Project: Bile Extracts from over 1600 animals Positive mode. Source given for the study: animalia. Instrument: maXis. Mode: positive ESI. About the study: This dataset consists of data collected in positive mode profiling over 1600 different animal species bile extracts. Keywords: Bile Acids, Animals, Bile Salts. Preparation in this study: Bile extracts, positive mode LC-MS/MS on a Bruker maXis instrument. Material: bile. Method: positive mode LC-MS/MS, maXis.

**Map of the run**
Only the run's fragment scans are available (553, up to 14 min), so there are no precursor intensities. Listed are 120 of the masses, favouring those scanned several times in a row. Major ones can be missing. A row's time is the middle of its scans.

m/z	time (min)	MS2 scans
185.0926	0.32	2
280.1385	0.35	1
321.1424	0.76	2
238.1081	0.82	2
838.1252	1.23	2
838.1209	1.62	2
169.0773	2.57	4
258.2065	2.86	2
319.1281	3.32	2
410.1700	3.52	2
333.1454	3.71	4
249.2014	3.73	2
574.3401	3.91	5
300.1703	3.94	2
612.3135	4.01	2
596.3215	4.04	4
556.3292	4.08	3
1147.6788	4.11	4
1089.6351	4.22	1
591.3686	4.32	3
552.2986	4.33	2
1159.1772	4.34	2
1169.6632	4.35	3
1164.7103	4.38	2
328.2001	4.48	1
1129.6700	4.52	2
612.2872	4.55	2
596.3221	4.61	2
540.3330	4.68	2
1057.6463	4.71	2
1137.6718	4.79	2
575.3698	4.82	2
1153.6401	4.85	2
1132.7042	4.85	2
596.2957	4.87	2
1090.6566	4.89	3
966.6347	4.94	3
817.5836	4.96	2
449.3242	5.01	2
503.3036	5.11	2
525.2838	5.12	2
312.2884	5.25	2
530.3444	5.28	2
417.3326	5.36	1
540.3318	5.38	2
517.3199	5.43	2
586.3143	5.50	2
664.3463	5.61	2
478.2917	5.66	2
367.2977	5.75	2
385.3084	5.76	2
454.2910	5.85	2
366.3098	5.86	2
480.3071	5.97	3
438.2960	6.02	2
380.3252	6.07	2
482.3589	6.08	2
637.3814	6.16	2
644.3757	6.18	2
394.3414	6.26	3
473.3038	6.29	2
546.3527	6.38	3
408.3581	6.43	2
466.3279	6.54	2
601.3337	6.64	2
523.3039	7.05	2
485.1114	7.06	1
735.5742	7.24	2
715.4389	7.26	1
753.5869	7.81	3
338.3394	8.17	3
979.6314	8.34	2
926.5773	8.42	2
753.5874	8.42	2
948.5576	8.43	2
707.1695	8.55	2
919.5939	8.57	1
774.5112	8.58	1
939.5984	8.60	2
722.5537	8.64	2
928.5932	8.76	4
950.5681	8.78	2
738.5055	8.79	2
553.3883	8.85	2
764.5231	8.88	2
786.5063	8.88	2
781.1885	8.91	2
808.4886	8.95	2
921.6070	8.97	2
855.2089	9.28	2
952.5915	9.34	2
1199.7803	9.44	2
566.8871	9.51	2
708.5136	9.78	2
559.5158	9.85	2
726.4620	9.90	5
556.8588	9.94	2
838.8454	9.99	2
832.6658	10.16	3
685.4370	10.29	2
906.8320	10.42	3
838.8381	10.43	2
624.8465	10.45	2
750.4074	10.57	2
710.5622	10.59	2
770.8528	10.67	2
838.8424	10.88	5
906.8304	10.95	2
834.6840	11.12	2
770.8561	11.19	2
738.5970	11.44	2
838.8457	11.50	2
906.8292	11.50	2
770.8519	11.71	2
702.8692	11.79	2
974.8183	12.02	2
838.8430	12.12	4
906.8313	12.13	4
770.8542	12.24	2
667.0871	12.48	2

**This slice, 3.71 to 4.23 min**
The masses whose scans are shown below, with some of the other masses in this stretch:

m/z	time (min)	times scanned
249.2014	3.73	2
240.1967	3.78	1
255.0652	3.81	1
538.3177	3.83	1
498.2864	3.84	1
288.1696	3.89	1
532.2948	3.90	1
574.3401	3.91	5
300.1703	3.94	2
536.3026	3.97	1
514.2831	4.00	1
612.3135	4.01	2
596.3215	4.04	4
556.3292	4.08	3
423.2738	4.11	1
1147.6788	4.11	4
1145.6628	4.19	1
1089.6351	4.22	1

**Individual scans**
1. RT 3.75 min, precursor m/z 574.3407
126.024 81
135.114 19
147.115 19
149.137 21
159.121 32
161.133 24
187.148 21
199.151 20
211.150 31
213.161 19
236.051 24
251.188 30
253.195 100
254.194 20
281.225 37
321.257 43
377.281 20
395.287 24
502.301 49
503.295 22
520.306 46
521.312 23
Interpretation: CC(CCC(O)C(C)C(=O)NCCS(=O)(=O)O)C1CCC2C3C(O)CC4CC(O)CCC4(C)C3CC(O)C12C or a close isomer (C29H51NO8S, [M+H]+). (p = 0.90).
Peak assignments: 159.121 C9H19S+ | 161.133 C12H17+ | 187.148 C14H19+ | 199.151 C12H23S+ | 211.150 C13H23S+ | 236.051 C15H10NS+ | 253.195 C19H25+ | 254.194 C15H28NS+ | 281.225 C21H29+ | 377.281 C27H37O+ | 502.301 C29H44NO4S+ | 521.312 C26H49O8S+ (loss of C3H3N)
Structure candidates for C29H51NO8S [M+H]+, most likely first: 28% CC(CCC(O)C(C)C(=O)NCCS(=O)(=O)O)C1CCC2C3C(O)CC4CC(O)CCC4(C)C3CC(O)C12C | 72% not listed

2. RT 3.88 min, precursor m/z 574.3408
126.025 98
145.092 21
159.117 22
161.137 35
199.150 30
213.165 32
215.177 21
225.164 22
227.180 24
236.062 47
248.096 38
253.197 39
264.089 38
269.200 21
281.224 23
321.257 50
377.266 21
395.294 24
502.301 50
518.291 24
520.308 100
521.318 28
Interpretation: Likely CC(CCC(O)C(C)C(=O)NCCS(=O)(=O)O)C1CCC2C3C(O)CC4CC(O)CCC4(C)C3CC(O)C12C or a close isomer (C29H51NO8S, [M+H]+). (p = 0.84). Likely class: Steroids and steroid derivatives.
Peak assignments: 159.117 C12H15+ | 199.150 C12H23S+ | 213.165 C16H21+ | 225.164 C17H21+ | 227.180 C17H23+ | 248.096 C10H18NO4S+ | 253.197 C16H29S+ | 264.089 C10H18NO5S+ | 377.266 C23H37O4+ | 502.301 C29H44NO4S+ | 520.308 C29H46NO5S+ (loss of 3 H2O)
Structure candidates for C29H51NO8S [M+H]+, most likely first: 26% CC(CCC(O)C(C)C(=O)NCCS(=O)(=O)O)C1CCC2C3C(O)CC4CC(O)CCC4(C)C3CC(O)C12C | 74% not listed

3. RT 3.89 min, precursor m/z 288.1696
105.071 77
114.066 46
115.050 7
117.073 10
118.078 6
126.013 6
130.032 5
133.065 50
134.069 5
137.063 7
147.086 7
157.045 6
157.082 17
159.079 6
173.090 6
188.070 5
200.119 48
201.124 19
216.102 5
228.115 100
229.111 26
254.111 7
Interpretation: Tentative formulas, best first: C16H22N3O2+ 0.78. The first would be C16H21N3O2 as [M+H]+. Under C16H22N3O2+: fragment formulas: 216.102 C13H14NO2+, 200.119 C12H14N3+, 188.070 C11H10NO2+, 159.079 C11H11O+, 133.065 C9H9O+, 115.050 C4H7N2O2+, 114.066 C4H8N3O+, 105.071 C8H9+. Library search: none.

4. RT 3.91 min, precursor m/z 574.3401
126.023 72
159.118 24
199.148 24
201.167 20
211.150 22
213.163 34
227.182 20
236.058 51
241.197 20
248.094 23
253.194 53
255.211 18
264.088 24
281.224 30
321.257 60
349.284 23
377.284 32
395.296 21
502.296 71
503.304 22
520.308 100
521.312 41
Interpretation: [M+H]+ of C29H51NO8S; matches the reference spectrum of CC(CCC(O)C(C)C(=O)NCCS(=O)(=O)O)C1CCC2C3C(O)CC4CC(O)CCC4(C)C3CC(O)C12C.
Peak assignments: 126.023 C2H8NO3S+ | 159.118 C12H15+ | 199.148 C15H19+ | 201.167 C12H25S+ | 211.150 C13H23S+ | 213.163 C16H21+ | 227.182 C14H27S+ | 236.058 C8H14NO5S+ | 241.197 C15H29S+ | 248.094 C10H18NO4S+ | 253.194 C19H25+ | 255.211 C19H27+ | 377.284 C27H37O+ | 502.296 C29H44NO4S+ | 503.304 C26H47O7S+ (loss of C3H5NO) | 520.308 C29H46NO5S+ (loss of 3 H2O)

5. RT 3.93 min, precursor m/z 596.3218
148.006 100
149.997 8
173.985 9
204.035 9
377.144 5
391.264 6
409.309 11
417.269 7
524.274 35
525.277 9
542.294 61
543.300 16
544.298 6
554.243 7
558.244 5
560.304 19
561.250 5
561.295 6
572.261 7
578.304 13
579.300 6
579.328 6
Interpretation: [M+Na]+ of C29H51NO8S; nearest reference CC(CCC(O)C(C)C(=O)NCCS(=O)(=O)O)C1CCC2C3C(O)CC4CC(O)CCC4(C)C3CC(O)C12C, or a close isomer.
Peak assignments: 148.006 C4H6NO3S+ | 173.985 C5H4NO4S+

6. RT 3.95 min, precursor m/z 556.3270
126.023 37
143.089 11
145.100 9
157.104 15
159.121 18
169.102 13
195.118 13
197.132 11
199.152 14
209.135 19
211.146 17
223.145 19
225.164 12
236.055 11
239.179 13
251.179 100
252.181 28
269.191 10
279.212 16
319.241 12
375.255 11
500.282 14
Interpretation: The ion is C29H50NO7S+. A better scan would help confirm this. (p = 0.94).
Peak assignments: 143.089 C8H15S+ | 145.100 C11H13+ | 157.104 C9H17S+ | 159.121 C9H19S+ | 169.102 C13H13+ | 195.118 C12H19S+ | 197.132 C15H17+ | 199.152 C12H23S+ | 209.135 C13H21S+ | 211.146 C16H19+ | 225.164 C17H21+ | 236.055 C11H10NO5+ | 239.179 C18H23+ | 251.179 C19H23+ | 269.191 C19H25O+

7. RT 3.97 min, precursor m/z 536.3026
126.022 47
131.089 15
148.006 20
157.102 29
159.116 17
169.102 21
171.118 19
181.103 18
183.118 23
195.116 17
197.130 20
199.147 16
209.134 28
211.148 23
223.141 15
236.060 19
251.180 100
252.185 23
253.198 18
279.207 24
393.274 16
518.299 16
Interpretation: Ion formula probably C29H46NO6S+. A better scan would help confirm this. (p = 0.76).
Peak assignments: 126.022 C2H8NO3S+ | 131.089 C7H15S+ | 148.006 C4H6NO3S+ | 157.102 C12H13+ | 159.116 C12H15+ | 181.103 C11H17S+ | 195.116 C15H15+ | 199.147 C15H19+ | 209.134 C13H21S+ | 211.148 C16H19+ | 236.060 C8H14NO5S+ | 251.180 C19H23+ | 253.198 C16H29S+

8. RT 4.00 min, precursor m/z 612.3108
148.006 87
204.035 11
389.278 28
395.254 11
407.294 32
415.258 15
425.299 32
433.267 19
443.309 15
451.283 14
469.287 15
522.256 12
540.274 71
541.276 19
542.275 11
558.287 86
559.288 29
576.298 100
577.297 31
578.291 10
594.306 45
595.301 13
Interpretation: Tentative formulas, best first: C27H51NO12P+ 0.12. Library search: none.

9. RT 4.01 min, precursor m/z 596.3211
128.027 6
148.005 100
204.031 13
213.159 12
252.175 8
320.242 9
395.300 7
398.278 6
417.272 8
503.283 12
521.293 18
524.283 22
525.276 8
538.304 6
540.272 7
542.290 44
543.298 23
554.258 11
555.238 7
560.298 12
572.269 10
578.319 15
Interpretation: Likely CC(CCC(O)C(C)C(=O)NCCS(=O)(=O)O)C1CCC2C3C(O)CC4CC(O)CCC4(C)C3CC(O)C12C or a close isomer (C29H51NO8S, [M+Na]+). (p = 0.78). Likely class: Steroids and steroid derivatives.
Structure candidates for C29H51NO8S [M+Na]+, most likely first: 26% CC(CCC(O)C(C)C(=O)NCCS(=O)(=O)O)C1CCC2C3C(O)CC4CC(O)CCC4(C)C3CC(O)C12C | 74% not listed

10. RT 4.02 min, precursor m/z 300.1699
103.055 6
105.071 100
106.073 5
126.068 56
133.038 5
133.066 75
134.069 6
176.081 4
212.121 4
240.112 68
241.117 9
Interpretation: Ion formula probably C17H22N3O2+. (p = 0.70).
Peak assignments: 103.055 C8H7+ | 105.071 C8H9+ | 176.081 C9H10N3O+ | 240.112 C14H14N3O+ (loss of C3H8O)

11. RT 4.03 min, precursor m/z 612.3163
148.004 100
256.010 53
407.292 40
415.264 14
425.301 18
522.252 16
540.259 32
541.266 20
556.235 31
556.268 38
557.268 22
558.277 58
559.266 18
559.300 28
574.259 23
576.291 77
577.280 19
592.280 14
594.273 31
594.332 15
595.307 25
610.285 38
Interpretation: Ion C29H51NNaO9S+, likely [M+Na]+ of C29H51NO9S; structure open. A better scan would help confirm this. (p = 0.73).
Peak assignments: 148.004 C2H7NNaO3S+ | 425.301 C26H42NaO3+

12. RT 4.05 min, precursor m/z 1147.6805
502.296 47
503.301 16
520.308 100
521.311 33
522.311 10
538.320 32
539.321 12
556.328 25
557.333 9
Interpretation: Appears at about the same time as scan 9, and the two masses fit one molecule, C29H51NO8S, as [M+Na]+ there and [2M+H]+ here. The ion is then C58H103N2O16S2+.

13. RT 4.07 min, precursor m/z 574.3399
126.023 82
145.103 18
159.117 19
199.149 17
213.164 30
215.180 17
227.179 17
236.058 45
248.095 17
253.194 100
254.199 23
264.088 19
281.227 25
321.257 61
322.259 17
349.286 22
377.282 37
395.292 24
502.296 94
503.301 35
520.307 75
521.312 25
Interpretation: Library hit: CC(CCC(O)C(C)C(=O)NCCS(=O)(=O)O)C1CCC2C3C(O)CC4CC(O)CCC4(C)C3CC(O)C12C; C29H51NO8S; [M+H]+.
Peak assignments: 159.117 C12H15+ | 199.149 C15H19+ | 213.164 C16H21+ | 215.180 C16H23+ | 227.179 C17H23+ | 236.058 C8H14NO5S+ | 248.095 C10H18NO4S+ | 253.194 C19H25+ | 281.227 C21H29+ | 349.286 C26H37+ | 377.282 C27H37O+ | 395.292 C27H39O2+ | 502.296 C29H44NO4S+ | 520.307 C29H46NO5S+ (loss of 3 H2O)

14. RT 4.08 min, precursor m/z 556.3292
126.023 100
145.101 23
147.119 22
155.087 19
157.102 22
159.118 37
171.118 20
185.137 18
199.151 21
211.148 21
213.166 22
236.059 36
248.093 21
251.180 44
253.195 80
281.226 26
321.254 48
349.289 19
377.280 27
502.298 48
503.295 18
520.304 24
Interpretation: CC(CCC(O)C(C)C(=O)NCCS(=O)(=O)O)C1CCC2C3C(O)CC4CC(O)CCC4(C)C3CC(O)C12C or a close isomer (C29H51NO8S, [M+H-H2O]+). (p = 0.92).
Peak assignments: 126.023 C2H8NO3S+ | 145.101 C11H13+ | 157.102 C12H13+ | 159.118 C12H15+ | 185.137 C11H21S+ | 199.151 C12H23S+ | 211.148 C16H19+ | 213.166 C13H25S+ | 236.059 C8H14NO5S+ | 251.180 C19H23+ | 253.195 C19H25+ | 281.226 C21H29+ | 502.298 C29H44NO4S+ (loss of 3 H2O)
Structure candidates for C29H51NO8S [M+H-H2O]+, most likely first: 21% CC(CCC(O)C(C)C(=O)NCCS(=O)(=O)O)C1CCC2C3C(O)CC4CC(O)CCC4(C)C3CC(O)C12C | 79% not listed

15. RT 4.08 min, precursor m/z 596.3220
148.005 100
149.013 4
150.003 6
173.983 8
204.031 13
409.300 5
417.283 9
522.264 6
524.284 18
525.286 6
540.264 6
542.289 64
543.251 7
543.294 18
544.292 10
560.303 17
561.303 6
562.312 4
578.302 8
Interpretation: Level 3: C29H51NO8S | [M+Na]+ | CC(CCC(O)C(C)C(=O)NCCS(=O)(=O)O)C1CCC2C3C(O)CC4CC(O)CCC4(C)C3CC(O)C12C or isomer.
Peak assignments: 148.005 C2H7NNaO3S+ | 150.003 C3H4NO6+ | 173.983 C3H5NNaO4S+

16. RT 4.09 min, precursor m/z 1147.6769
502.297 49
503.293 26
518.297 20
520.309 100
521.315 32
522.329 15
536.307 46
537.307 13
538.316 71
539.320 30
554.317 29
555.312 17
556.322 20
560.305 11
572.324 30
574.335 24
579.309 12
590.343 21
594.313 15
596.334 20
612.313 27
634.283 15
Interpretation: Comes out with scan 9, and together they fit one molecule, C29H51NO8S, as [M+Na]+ there and [2M+H]+ here. The ion is then C58H103N2O16S2+.

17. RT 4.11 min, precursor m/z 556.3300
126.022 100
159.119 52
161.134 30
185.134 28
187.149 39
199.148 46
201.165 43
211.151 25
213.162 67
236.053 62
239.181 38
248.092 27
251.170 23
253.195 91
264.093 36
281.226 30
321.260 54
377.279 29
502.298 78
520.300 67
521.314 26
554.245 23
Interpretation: The ion is C29H50NO7S+. (p = 1.00).
Peak assignments: 126.022 C2H8NO3S+ | 159.119 C9H19S+ | 185.134 C14H17+ | 187.149 C14H19+ | 199.148 C15H19+ | 201.165 C12H25S+ | 211.151 C13H23S+ | 248.092 C13H14NO4+ | 253.195 C19H25+ | 281.226 C21H29+ | 321.260 C21H37S+ | 502.298 C29H44NO4S+ (loss of 3 H2O)

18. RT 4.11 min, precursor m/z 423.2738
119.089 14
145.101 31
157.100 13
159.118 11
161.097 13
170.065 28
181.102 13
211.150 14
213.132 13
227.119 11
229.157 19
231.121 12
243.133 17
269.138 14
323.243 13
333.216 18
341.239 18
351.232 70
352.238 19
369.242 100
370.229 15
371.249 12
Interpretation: Ion C24H39O6+, likely [M+H]+ of C24H38O6; structure open. (p = 0.78).
Peak assignments: 145.101 C11H13+ | 157.100 C12H13+ | 159.118 C12H15+ | 181.102 C14H13+ | 229.157 C16H21O+ | 231.121 C11H19O5+ | 269.138 C14H21O5+ | 323.243 C16H35O6+ | 351.232 C24H31O2+ | 369.242 C24H33O3+ (loss of 3 H2O)
Structure candidates for C24H38O6 [M+H]+, most likely first: 15% CC(CCC(=O)O)C1CCC2C3C(O)CC4CC(O)CCC4(C)C3C(=O)C(O)C12C | 7% CC(CCC(=O)O)C1CCC2C3C(=O)C(O)C4CC(O)CCC4(C)C3CC(O)C12C | 5% CC(CCC(=O)O)C1CCC2C3C(O)CC4CC(O)CCC4(C)C3C(O)C(=O)C12C | 73% not listed

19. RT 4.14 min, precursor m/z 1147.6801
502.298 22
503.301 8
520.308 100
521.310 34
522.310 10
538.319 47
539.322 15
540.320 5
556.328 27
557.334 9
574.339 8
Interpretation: Elutes with scan 9, and together they fit one molecule, C29H51NO8S, as [M+Na]+ there and [2M+H]+ here. The ion is then C58H103N2O16S2+.

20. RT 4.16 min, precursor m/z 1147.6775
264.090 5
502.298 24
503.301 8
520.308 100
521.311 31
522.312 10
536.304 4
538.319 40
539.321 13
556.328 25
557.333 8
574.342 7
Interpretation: Appears at about the same time as scan 9, and together they fit one molecule, C29H51NO8S, as [M+Na]+ there and [2M+H]+ here. The ion is then C58H103N2O16S2+.

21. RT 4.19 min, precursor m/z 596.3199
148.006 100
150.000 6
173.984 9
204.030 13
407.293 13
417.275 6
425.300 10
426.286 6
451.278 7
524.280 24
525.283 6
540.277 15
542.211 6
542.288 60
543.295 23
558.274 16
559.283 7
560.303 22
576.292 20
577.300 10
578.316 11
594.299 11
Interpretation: Tentatively CC(CCC(O)C(C)C(=O)NCCS(=O)(=O)O)C1CCC2C3C(O)CC4CC(O)CCC4(C)C3CC(O)C12C or a related isomer (C29H51NO8S, [M+Na]+). (p = 0.52).
Peak assignments: 148.006 C4H6NO3S+ | 173.984 C3H5NNaO4S+ | 425.300 C26H42NaO3+ | 578.316 C29H49NNaO7S+ (loss of H2O)
Structure candidates for C29H51NO8S [M+Na]+, most likely first: 26% CC(CCC(O)C(C)C(=O)NCCS(=O)(=O)O)C1CCC2C3C(O)CC4CC(O)CCC4(C)C3CC(O)C12C | 4% CC(CCC(O)C(C)C(=O)NCCS(=O)(=O)O)C1CCC2C3CC(O)C4CC(O)CCC4(C)C3CC(O)C12C (in silico) | 70% not listed

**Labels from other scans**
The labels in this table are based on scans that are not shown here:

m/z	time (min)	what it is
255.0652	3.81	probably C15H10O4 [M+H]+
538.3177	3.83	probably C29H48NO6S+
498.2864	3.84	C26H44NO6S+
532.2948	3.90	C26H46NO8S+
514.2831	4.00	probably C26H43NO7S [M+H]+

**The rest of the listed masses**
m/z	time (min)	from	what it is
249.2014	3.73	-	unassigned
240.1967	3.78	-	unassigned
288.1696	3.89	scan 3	unassigned
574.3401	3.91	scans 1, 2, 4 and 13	CC(CCC(O)C(C)C(=O)NCCS(=O)(=O)O)C1CCC2C3C(O)CC4CC(O)CCC4(C)C3CC(O)C12C or an isomer, C29H51NO8S [M+H]+
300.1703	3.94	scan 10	tentatively C17H22N3O2+
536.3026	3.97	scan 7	tentatively C29H46NO6S+
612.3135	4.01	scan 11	probably C29H51NO9S [M+Na]+
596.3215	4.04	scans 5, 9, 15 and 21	likely CC(CCC(O)C(C)C(=O)NCCS(=O)(=O)O)C1CCC2C3C(O)CC4CC(O)CCC4(C)C3CC(O)C12C or an isomer, C29H51NO8S [M+Na]+
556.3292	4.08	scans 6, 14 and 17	CC(CCC(O)C(C)C(=O)NCCS(=O)(=O)O)C1CCC2C3C(O)CC4CC(O)CCC4(C)C3CC(O)C12C or an isomer, C29H51NO8S [M+H-H2O]+
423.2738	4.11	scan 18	probably C24H38O6 [M+H]+
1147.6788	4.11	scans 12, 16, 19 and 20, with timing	probably [2M+H]+ of the molecule that gives 596.3215 (C29H51NO8S)
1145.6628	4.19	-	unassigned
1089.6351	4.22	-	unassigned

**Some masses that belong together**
- At 4.04 min, 2 masses probably come from one molecule, likely CC(CCC(O)C(C)C(=O)NCCS(=O)(=O)O)C1CCC2C3C(O)CC4CC(O)CCC4(C)C3CC(O)C12C or an isomer (C29H51NO8S): 596.3215 [M+Na]+ and 1147.6788 [2M+H]+.